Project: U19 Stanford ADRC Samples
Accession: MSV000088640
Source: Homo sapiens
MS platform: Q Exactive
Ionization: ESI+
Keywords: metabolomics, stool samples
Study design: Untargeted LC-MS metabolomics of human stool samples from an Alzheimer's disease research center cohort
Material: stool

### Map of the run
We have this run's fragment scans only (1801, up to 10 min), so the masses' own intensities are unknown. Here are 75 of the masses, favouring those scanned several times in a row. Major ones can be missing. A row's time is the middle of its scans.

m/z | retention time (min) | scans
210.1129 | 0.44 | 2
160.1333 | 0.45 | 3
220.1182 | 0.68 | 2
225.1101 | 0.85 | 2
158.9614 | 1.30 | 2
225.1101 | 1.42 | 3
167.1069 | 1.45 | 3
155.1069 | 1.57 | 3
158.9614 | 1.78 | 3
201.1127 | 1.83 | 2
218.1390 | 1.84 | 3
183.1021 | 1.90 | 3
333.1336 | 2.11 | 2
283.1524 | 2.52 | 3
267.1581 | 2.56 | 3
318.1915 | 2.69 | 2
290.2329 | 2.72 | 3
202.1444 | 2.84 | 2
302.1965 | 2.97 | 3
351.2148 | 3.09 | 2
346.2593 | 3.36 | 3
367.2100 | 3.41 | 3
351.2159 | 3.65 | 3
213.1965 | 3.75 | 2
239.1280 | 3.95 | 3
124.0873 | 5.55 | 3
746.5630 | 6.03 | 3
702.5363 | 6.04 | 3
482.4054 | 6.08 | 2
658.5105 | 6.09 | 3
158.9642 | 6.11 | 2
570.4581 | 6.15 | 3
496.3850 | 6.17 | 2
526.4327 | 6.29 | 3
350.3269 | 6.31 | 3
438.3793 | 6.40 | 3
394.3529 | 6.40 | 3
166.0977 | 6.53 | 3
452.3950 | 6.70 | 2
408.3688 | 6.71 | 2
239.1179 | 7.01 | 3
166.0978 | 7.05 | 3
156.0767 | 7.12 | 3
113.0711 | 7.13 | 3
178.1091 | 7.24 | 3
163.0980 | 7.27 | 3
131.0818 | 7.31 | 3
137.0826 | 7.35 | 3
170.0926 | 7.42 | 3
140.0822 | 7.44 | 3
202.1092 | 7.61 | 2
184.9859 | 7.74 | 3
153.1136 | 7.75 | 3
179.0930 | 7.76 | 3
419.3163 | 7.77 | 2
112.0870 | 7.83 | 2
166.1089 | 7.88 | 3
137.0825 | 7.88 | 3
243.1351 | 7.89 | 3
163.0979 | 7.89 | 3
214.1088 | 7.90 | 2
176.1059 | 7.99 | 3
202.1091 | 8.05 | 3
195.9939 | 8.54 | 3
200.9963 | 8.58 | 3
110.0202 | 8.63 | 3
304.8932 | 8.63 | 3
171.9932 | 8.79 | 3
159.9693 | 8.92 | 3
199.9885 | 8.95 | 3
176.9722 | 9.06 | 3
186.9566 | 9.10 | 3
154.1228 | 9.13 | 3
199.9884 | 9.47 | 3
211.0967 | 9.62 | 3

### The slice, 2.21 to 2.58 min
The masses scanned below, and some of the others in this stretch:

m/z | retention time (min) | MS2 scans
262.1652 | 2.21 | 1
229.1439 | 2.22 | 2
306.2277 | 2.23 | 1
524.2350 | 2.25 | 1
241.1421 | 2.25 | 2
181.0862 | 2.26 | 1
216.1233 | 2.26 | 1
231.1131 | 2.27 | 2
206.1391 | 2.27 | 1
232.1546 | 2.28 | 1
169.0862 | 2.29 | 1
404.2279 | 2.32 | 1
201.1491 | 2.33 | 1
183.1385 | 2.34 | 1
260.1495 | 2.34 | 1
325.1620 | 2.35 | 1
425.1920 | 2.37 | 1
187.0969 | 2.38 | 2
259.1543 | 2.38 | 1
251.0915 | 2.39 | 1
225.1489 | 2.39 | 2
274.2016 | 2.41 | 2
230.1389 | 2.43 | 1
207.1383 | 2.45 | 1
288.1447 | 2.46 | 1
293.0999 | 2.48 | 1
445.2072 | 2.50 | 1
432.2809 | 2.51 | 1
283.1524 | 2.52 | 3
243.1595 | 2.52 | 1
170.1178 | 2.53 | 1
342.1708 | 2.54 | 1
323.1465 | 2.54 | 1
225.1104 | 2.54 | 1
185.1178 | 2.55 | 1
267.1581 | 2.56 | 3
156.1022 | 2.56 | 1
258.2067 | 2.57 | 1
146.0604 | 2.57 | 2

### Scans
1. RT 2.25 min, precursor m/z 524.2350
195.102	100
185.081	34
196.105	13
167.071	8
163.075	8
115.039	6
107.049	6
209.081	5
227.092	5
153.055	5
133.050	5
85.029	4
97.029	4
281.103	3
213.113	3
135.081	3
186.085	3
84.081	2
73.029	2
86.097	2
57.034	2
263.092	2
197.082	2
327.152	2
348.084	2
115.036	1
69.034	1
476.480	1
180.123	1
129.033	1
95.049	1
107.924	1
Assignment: Likely formula C22H34O13 ([M+NH4]+, ion C22H38NO13+). Estimated probability 0.99.

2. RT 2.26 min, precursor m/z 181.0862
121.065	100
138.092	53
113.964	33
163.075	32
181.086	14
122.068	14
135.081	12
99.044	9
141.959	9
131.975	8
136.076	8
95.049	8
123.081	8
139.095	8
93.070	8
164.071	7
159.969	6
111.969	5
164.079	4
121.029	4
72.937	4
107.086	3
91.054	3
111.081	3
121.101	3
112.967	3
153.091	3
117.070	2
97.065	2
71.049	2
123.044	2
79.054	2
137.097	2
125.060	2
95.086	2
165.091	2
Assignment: Fragments: 163.075 C10H11O2+, 135.081 C9H11O+, 121.065 C8H9O+, 99.044 C5H7O2+. Likely formula C10H12O3 ([M+H]+, ion C10H13O3+). Estimated probability 0.95.
Chance of each structure for C10H12O3 [M+H]+:
- 3-(3-Methoxyphenyl)propionic acid, COc1cccc(CCC(=O)O)c1, p=9%
- COc1ccccc1CCC(=O)O, p=3%
- not listed, p=88%

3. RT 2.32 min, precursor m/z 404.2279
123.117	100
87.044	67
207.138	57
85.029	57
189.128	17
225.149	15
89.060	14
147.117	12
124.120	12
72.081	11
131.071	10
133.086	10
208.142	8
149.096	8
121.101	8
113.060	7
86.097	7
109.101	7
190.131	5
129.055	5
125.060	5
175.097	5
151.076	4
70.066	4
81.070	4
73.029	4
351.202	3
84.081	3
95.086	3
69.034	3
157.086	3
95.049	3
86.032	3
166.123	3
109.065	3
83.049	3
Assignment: Fragments: 225.149 C13H21O3+, 207.138 C13H19O2+, 189.128 C13H17O+, 123.117 C9H15+, 87.044 C4H7O2+, 85.029 C4H5O2+. Likely formula C19H30O8 ([M+NH4]+, ion C19H34NO8+). Estimated probability 0.95. Likely class: Prenol lipids.
Chance of each structure for C19H30O8 [M+NH4]+:
- CC(=O)C=C(O)C1=C(C)CC(OC2OC(CO)C(O)C(O)C2O)CC1(C)C, p=23%
- CC(=O)C=CC12OC1(C)CC(OC1OC(CO)C(O)C(O)C1O)CC2(C)C, p=8%
- Sonchuionoside C, CC(=O)C=CC1=C(C)C(O)C(OC2OC(CO)C(O)C(O)C2O)CC1(C)C, p=6%
- Citroside A, CC(=O)C=C=C1C(C)(C)CC(O)CC1(C)OC1OC(CO)C(O)C(O)C1O, p=4%
- not listed, p=59%

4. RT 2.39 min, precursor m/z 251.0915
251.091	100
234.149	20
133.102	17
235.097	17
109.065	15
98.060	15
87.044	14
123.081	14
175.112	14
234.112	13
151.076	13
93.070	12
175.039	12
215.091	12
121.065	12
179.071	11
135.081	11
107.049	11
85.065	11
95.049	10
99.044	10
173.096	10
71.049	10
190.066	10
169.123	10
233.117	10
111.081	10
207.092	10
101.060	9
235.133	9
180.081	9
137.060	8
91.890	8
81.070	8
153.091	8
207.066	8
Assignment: Fragment formulas: 151.076 C9H11O2+, 133.102 C10H13+, 123.081 C8H11O+, 109.065 C7H9O+, 93.070 C7H9+, 87.044 C4H7O2+. Tentative composition C13H15O5+. Estimated probability 0.80.

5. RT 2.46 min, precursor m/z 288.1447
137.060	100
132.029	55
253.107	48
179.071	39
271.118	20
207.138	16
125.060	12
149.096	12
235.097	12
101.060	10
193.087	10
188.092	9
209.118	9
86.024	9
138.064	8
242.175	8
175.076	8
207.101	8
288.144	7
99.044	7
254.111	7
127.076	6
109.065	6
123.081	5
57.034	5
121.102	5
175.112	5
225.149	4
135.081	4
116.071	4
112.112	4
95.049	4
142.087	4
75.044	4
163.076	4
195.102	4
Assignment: Peaks explained: 271.118 C13H19O6+, 253.107 C13H17O5+, 179.071 C10H11O3+, 149.096 C10H13O+, 137.060 C8H9O2+, 125.060 C7H9O2+. The ion is C13H22NO6+. Estimated probability 0.99.

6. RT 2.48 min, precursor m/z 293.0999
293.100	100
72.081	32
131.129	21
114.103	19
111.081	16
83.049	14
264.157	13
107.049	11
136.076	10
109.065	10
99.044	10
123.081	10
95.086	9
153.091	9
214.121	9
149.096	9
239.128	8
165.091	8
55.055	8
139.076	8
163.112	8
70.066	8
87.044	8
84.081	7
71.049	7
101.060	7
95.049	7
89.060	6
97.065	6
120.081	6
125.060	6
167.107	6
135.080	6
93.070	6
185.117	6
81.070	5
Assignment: Small ions: 131.129 C5H15N4+, 114.103 C5H12N3+, 111.081 C7H11O+, 83.049 C5H7O+, 72.081 C4H10N+.

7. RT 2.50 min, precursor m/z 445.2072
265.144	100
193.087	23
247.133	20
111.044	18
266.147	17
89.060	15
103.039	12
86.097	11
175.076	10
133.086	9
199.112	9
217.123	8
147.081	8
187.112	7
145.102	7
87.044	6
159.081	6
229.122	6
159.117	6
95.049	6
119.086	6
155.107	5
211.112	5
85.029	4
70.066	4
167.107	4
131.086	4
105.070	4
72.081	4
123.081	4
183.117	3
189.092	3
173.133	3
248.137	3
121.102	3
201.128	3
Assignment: Losses from the precursor: C6H12O6 to 265.144. Small ions: 133.086 C6H13O3+, 111.044 C6H7O2+, 103.039 C4H7O3+, 89.060 C4H9O2+, 86.097 C5H12N+.

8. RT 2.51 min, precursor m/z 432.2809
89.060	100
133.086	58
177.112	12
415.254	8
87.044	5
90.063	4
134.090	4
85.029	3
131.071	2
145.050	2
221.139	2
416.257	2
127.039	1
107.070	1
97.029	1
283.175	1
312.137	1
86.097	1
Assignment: Fragments: 177.112 C8H17O4+, 133.086 C6H13O3+, 89.060 C4H9O2+. Likely Nonaethylene glycol, OCCOCCOCCOCCOCCOCCOCCOCCOCCO (C18H38O10, [M+NH4]+). Estimated probability 0.87. Likely class: Organooxygen compounds.
Chance of each structure for C18H38O10 [M+NH4]+:
- Nonaethylene glycol, OCCOCCOCCOCCOCCOCCOCCOCCOCCO, p=87%
- not listed, p=13%

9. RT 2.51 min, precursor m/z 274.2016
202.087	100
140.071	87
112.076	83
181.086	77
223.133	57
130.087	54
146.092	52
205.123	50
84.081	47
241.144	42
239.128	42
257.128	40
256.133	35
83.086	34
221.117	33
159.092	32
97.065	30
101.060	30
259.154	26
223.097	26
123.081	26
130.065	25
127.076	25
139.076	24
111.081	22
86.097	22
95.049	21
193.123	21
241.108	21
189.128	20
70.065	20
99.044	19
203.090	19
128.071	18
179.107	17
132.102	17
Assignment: Likely formula C14H27NO4 ([M+H]+, ion C14H28NO4+). A better scan would help confirm this. Estimated probability 0.70.

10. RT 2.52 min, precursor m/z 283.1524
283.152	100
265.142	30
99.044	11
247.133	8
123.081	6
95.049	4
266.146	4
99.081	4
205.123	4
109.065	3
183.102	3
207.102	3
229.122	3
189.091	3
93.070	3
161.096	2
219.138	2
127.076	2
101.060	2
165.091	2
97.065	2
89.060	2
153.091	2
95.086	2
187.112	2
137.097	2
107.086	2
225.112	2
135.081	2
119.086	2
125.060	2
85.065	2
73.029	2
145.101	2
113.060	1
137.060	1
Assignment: Candidate ion formulas, none certain: C13H24NaO5+, score 0.11. Losses from the precursor: H2O to 265.142. Small ions: 123.081 C8H11O+, 109.065 C7H9O+, 99.081 C6H11O+, 99.044 C5H7O2+, 95.049 C6H7O+.

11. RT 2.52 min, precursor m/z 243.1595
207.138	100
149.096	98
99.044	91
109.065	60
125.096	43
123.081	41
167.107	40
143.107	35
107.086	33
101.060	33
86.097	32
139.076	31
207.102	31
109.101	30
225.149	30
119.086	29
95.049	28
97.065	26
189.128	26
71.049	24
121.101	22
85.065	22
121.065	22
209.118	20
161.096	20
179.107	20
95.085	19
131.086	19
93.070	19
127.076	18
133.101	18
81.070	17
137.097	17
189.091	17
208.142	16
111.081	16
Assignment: Losses from the precursor: H2O to 225.149, 2 H2O to 207.138, 3 H2O to 189.128. Small ions: 143.107 C8H15O2+, 125.096 C8H13O+, 123.081 C8H11O+, 109.065 C7H9O+, 99.044 C5H7O2+.

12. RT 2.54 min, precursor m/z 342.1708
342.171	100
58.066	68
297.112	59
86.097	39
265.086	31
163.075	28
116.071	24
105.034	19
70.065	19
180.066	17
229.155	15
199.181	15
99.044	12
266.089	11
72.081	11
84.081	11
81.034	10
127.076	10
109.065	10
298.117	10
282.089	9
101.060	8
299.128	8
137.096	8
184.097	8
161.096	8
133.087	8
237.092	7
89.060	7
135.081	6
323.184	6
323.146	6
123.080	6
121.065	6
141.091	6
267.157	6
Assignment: Assigned ions: 297.112 C18H17O4+, 265.086 C17H13O3+, 163.075 C10H11O2+, 116.071 C5H10NO2+, 86.097 C5H12N+, 58.066 C3H8N+. The ion is C20H24NO4+. Estimated probability 1.00. Likely class: Aporphines.

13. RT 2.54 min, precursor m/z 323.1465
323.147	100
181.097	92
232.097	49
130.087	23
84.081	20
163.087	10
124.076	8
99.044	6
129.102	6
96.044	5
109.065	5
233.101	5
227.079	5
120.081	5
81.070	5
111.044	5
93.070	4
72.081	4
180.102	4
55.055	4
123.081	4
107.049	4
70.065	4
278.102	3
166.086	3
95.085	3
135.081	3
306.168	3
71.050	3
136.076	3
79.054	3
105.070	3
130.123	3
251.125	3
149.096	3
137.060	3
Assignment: Candidate ion formulas, none certain: C13H19N6O4+, score 0.22. Small ions: 130.087 C6H12NO2+, 129.102 C6H13N2O+, 124.076 C7H10NO+, 99.044 C5H7O2+, 84.081 C5H10N+. Often a marker: 84.081 (lysine or pipecolate immonium); isomers are possible.

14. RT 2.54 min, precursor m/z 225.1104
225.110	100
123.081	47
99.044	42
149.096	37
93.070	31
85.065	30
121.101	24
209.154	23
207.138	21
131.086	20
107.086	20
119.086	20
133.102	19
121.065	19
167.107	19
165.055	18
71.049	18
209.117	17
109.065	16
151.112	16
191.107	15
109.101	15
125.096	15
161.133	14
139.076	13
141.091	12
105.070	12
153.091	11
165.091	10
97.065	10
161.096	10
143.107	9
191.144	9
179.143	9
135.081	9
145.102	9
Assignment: Tentative composition C10H18NaO4+. The call may need more than this one scan. Estimated probability 0.67.

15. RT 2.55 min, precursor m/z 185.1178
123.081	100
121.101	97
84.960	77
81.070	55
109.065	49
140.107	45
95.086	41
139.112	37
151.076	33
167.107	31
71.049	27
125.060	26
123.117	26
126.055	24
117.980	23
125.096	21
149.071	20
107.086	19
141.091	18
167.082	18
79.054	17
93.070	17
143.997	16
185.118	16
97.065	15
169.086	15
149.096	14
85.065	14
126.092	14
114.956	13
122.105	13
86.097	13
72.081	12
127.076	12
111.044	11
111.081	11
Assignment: Losses from the precursor: H2O to 167.107, CH2O2 to 139.112, C2H4O2 to 125.096, CH2O2 + H2O to 121.101. Small ions: 140.107 C8H14NO+, 123.081 C8H11O+, 121.101 C9H13+, 109.065 C7H9O+, 81.070 C6H9+.

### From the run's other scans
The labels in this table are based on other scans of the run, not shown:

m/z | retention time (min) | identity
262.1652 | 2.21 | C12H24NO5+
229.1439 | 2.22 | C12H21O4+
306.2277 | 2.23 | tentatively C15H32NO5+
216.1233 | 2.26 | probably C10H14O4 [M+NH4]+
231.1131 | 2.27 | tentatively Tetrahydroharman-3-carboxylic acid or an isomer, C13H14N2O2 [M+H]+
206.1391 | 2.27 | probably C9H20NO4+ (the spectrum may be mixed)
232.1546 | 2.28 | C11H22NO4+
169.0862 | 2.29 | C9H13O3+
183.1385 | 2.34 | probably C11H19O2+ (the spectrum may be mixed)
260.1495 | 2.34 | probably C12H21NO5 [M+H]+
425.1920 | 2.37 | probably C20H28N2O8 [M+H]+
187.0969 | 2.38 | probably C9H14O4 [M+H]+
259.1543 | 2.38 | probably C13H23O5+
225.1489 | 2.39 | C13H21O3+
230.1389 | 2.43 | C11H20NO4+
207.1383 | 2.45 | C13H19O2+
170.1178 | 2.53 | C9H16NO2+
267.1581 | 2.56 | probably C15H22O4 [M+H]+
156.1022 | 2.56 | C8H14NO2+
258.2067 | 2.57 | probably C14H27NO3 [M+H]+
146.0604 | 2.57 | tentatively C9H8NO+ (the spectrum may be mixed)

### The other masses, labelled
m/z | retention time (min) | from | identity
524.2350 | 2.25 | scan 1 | probably C22H34O13 [M+NH4]+
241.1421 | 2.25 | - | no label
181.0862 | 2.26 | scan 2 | probably C10H12O3 [M+H]+
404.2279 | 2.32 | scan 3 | probably C19H30O8 [M+NH4]+
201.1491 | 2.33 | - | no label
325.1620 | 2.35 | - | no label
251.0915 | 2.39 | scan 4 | tentatively C13H15O5+
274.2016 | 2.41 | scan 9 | probably C14H27NO4 [M+H]+
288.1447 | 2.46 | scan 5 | C13H22NO6+
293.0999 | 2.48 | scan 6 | no label
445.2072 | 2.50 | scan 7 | no label
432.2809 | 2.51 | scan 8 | likely Nonaethylene glycol, C18H38O10 [M+NH4]+, usually a lab contaminant
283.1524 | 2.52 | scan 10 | no label
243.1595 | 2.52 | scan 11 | no label
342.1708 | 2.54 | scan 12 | C20H24NO4+
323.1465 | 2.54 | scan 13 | no label
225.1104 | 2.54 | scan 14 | tentatively C10H18NaO4+
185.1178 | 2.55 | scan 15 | no label